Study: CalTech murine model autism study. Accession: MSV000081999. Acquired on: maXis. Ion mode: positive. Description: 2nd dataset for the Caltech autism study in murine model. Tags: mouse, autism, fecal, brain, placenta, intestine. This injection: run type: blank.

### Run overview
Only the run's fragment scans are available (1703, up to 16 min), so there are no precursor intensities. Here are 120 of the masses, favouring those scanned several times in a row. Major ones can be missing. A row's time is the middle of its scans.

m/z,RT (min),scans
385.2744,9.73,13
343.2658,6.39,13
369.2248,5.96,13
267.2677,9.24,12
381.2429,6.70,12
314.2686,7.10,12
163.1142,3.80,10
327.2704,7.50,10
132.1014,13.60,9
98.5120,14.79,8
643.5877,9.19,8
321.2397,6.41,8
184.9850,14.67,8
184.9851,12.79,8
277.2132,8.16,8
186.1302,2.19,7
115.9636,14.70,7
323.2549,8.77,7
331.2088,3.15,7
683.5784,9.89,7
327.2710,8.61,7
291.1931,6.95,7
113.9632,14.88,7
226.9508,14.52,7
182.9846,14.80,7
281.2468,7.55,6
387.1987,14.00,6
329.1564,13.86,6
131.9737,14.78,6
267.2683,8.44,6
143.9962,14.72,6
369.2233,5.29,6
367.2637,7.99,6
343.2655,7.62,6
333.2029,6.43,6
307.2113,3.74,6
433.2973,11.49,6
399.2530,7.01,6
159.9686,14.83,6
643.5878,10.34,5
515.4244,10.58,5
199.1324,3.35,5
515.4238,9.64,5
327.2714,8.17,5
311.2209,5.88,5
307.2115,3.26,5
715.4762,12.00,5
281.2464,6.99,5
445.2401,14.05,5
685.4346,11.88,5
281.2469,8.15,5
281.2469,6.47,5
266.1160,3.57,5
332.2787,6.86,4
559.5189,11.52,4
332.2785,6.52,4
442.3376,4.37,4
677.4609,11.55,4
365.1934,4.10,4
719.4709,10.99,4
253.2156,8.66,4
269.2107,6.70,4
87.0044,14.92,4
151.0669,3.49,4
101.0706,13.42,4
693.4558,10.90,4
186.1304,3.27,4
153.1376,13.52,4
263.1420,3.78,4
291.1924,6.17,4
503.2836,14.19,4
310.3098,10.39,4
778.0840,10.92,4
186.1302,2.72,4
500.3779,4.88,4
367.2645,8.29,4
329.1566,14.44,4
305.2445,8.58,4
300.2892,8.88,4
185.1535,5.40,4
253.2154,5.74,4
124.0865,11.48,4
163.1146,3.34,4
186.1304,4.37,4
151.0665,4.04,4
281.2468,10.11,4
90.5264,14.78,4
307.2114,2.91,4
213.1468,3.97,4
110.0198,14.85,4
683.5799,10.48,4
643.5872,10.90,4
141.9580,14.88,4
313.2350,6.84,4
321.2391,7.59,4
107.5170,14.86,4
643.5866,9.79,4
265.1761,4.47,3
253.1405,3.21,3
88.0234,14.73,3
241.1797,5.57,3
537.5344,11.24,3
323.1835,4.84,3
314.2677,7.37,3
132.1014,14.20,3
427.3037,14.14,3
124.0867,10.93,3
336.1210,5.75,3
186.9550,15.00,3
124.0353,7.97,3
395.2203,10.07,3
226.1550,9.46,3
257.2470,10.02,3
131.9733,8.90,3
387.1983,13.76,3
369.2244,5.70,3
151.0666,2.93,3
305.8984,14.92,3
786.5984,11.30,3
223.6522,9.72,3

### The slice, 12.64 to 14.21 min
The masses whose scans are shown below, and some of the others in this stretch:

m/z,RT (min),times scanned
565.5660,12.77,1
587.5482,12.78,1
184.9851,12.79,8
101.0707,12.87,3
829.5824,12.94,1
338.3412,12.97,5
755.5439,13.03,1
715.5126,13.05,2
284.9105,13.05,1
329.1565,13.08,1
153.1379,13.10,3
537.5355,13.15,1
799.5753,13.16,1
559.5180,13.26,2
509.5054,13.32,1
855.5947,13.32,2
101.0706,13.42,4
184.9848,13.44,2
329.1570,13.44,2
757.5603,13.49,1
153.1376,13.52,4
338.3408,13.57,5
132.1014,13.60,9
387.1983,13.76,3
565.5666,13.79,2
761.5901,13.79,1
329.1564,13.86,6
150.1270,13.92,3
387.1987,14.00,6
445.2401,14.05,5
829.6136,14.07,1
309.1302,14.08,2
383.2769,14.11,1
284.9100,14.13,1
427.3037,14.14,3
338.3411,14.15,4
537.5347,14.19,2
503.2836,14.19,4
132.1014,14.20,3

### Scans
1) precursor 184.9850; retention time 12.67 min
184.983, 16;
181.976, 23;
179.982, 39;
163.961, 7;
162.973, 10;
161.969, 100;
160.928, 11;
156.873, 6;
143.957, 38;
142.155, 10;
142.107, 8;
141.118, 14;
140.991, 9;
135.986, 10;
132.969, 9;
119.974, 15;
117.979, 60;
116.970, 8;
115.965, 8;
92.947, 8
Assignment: Reads as inorganic or metal-containing ion. Confidence 0.80.

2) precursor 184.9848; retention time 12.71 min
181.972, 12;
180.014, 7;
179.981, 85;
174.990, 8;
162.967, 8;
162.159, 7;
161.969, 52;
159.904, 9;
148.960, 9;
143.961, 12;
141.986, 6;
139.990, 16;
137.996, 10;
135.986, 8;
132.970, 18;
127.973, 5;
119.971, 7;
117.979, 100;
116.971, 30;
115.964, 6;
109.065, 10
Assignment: Reads as inorganic or metal-containing ion. Confidence 0.80.

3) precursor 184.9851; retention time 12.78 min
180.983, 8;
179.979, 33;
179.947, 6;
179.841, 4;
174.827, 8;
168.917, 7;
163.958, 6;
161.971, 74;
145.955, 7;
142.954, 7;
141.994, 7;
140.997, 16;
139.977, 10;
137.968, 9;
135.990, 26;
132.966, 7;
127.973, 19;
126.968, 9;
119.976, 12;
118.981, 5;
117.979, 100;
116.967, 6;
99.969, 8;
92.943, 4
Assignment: Reads as inorganic or metal-containing ion. Confidence 0.80.

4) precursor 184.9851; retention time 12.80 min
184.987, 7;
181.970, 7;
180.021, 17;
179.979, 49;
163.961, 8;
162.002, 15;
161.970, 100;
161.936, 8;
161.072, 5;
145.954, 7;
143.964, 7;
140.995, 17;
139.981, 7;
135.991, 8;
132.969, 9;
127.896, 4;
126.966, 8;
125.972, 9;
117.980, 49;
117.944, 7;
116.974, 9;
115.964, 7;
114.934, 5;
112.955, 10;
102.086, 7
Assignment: Reads as inorganic or metal-containing ion. Confidence 0.80.

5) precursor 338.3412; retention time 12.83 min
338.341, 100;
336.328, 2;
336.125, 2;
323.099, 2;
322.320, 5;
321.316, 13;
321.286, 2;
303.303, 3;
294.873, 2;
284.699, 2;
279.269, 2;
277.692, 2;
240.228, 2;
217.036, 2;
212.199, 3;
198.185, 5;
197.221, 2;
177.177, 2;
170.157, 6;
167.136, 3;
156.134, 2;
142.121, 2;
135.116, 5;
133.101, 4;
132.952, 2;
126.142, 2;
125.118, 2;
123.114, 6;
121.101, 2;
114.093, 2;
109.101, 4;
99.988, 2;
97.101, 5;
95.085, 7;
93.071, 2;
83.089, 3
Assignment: A weak lead: FA 22:1 amide, C22H43NO, [M+H]+.

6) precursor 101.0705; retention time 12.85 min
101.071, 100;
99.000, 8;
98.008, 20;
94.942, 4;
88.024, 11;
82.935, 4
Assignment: Best ion formula, uncertain: C4H9N2O+. This scan alone may not settle the call.

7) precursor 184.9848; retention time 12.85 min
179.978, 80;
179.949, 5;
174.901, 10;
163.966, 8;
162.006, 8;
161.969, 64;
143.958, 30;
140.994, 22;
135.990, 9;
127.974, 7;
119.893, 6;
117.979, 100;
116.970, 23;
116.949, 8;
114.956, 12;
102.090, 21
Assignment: Reads as inorganic or metal-containing ion. Confidence 0.80.

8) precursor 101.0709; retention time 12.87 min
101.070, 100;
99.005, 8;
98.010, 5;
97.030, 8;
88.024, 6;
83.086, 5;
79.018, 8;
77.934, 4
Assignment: Best ion formula, uncertain: C4H9N2O+. This scan alone may not settle the call.

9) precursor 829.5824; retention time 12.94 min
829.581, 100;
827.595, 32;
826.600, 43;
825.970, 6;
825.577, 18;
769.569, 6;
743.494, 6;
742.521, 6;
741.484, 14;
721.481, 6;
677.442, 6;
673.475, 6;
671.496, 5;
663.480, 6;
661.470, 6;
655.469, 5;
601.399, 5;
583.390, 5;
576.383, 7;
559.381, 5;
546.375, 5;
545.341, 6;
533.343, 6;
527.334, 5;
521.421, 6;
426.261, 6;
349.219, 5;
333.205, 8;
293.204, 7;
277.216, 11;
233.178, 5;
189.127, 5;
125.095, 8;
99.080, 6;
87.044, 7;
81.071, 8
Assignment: By mass alone: 87.044 C4H7O2+, 81.071 C6H9+. No confident formula. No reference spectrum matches.

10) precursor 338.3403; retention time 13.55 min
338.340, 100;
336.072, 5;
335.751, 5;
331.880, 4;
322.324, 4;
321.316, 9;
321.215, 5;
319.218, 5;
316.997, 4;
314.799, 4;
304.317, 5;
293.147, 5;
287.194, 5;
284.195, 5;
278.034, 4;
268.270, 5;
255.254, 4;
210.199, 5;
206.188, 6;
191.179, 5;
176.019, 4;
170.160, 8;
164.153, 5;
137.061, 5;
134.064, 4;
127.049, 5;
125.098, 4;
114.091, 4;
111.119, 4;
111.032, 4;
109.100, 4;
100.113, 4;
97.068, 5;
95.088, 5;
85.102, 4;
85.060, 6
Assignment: Best ion formula, uncertain: C22H44NO+.

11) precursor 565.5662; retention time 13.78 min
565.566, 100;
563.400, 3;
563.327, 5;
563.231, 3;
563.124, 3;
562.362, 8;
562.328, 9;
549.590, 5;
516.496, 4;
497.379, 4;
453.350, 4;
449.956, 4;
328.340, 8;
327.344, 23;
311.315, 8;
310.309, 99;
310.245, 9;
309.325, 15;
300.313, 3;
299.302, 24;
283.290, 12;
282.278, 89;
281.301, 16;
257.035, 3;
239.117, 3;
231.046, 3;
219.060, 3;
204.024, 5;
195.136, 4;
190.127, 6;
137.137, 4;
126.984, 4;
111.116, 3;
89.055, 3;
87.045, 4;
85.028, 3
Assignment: Best ion formula, uncertain: C36H73N2O2+. This scan alone may not settle the call. Confidence 0.70.
Peaks: m/z 87.045 C4H7O2+ | m/z 195.136 C12H19O2+ | m/z 282.278 C18H36NO+ | m/z 309.325 C20H41N2+ | m/z 310.309 C20H40NO+ | m/z 565.566 precursor
Possible structures for C36H72N2O2 [M+H]+ (probability): N-[2-(hexadecanoylamino)ethyl]octadecanamide, CCCCCCCCCCCCCCCCCC(=O)NCCNC(=O)CCCCCCCCCCCCCCC: 0.13 | 2-[1-(octadecanoylamino)ethyl]hexadecanamide, CCCCCCCCCCCCCCCCCC(=O)NC(C)C(CCCCCCCCCCCCCC)C(N)=O: 0.03 | something else: 0.84

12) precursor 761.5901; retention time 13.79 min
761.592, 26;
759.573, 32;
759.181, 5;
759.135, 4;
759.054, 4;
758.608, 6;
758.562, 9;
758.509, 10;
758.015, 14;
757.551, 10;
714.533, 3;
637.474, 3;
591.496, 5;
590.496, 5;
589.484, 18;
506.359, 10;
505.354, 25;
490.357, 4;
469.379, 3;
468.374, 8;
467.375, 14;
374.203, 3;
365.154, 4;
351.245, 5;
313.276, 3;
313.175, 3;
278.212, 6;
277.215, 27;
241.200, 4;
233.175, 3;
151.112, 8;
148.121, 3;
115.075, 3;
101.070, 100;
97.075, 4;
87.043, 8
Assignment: By mass alone: 101.070 C4H9N2O+, 87.043 C4H7O2+. No confident formula. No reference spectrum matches.

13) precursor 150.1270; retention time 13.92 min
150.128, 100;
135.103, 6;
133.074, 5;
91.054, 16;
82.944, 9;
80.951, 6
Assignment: Composition C10H16N+; not identified further. Confidence 0.98.
Peaks: m/z 91.054 C7H7+ loss of C3H9N | m/z 150.128 precursor

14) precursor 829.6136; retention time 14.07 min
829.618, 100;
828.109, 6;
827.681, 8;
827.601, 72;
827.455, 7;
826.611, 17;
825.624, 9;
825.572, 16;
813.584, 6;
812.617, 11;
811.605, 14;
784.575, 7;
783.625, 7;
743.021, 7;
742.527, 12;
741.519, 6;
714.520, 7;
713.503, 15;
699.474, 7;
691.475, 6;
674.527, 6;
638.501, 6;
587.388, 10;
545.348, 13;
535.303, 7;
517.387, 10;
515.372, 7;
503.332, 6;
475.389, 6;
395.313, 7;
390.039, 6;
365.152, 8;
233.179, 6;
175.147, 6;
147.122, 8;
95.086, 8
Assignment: Losses from the precursor: H2O to 811.605. By mass alone: 147.122 C5H15N4O+, 95.086 C7H11+. No confident formula. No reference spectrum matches.

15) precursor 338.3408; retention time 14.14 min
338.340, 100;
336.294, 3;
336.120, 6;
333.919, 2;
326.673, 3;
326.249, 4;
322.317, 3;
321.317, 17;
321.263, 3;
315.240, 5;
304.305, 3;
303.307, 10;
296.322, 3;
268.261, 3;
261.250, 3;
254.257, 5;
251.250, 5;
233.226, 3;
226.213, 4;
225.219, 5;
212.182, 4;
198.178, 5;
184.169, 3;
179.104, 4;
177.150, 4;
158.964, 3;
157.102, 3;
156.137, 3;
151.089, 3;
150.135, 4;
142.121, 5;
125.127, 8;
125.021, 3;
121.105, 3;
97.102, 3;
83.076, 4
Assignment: Best ion formula, uncertain: C22H44NO+.

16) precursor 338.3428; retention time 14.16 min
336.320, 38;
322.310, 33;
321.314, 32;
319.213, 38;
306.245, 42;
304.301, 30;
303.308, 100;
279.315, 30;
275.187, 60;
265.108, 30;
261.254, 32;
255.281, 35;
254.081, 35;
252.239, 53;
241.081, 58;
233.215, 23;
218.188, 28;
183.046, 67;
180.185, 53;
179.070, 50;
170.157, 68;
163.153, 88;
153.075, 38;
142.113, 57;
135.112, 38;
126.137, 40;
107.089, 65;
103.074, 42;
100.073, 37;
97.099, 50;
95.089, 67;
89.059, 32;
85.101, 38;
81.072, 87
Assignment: Losses from the precursor: NH3 to 321.314. By mass alone: 89.059 C4H9O2+, 85.101 C6H13+. No confident formula. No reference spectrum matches.

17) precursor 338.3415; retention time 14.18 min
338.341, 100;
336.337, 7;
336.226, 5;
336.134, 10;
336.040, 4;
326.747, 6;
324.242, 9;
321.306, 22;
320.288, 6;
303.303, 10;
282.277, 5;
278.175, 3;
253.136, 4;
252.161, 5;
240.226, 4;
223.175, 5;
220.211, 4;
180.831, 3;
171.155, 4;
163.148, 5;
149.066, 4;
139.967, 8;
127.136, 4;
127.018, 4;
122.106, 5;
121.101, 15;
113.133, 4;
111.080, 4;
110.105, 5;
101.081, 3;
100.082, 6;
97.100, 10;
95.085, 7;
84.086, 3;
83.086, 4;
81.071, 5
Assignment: Best ion formula, uncertain: C22H44NO+. This scan alone may not settle the call.

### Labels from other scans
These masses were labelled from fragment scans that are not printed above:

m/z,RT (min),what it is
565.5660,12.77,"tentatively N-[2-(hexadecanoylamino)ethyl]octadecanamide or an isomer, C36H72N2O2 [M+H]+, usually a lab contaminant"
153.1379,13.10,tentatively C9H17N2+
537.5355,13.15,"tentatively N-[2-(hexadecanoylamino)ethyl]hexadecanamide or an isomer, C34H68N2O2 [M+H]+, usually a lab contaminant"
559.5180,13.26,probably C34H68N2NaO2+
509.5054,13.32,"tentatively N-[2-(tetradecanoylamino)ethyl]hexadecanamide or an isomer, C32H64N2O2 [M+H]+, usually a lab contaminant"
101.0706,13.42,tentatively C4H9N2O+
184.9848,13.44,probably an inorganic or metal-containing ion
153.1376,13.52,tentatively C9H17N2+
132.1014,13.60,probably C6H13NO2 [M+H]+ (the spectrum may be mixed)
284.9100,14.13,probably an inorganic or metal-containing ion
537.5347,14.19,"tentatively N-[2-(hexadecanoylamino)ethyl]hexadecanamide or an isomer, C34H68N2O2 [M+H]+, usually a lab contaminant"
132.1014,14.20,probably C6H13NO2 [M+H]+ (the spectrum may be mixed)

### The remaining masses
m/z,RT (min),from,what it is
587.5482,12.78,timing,"probably [M+Na]+ of the molecule that gives 565.5660 (tentatively N-[2-(hexadecanoylamino)ethyl]octadecanamide or an isomer), usually a lab contaminant"
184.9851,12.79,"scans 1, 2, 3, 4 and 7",probably an inorganic or metal-containing ion
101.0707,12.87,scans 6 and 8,tentatively C4H9N2O+
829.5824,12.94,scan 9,unlabelled
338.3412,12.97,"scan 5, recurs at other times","tentatively FA 22:1 amide, C22H43NO [M+H]+, usually a lab contaminant (perhaps background, or a peak's tail)"
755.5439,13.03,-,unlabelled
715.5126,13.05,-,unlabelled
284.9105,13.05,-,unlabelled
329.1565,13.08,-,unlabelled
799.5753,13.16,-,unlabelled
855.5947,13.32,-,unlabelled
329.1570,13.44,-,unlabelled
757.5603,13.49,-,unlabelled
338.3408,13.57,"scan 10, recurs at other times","tentatively C22H44NO+ (perhaps background, or a peak's tail)"
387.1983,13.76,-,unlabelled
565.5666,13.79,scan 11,tentatively C36H73N2O2+
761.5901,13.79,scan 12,unlabelled
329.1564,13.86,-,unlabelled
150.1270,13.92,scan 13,C10H16N+
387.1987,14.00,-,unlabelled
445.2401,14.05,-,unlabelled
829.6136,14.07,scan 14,unlabelled
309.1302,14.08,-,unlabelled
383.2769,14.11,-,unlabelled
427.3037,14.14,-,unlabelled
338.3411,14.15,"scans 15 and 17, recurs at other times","tentatively C22H44NO+ (perhaps background, or a peak's tail)"
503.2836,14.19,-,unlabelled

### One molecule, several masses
- At 12.77 min, 2 masses probably come from one molecule, tentatively N-[2-(hexadecanoylamino)ethyl]octadecanamide or an isomer (C36H72N2O2), usually a lab contaminant: 565.5660 [M+H]+ and 587.5482 [M+Na]+.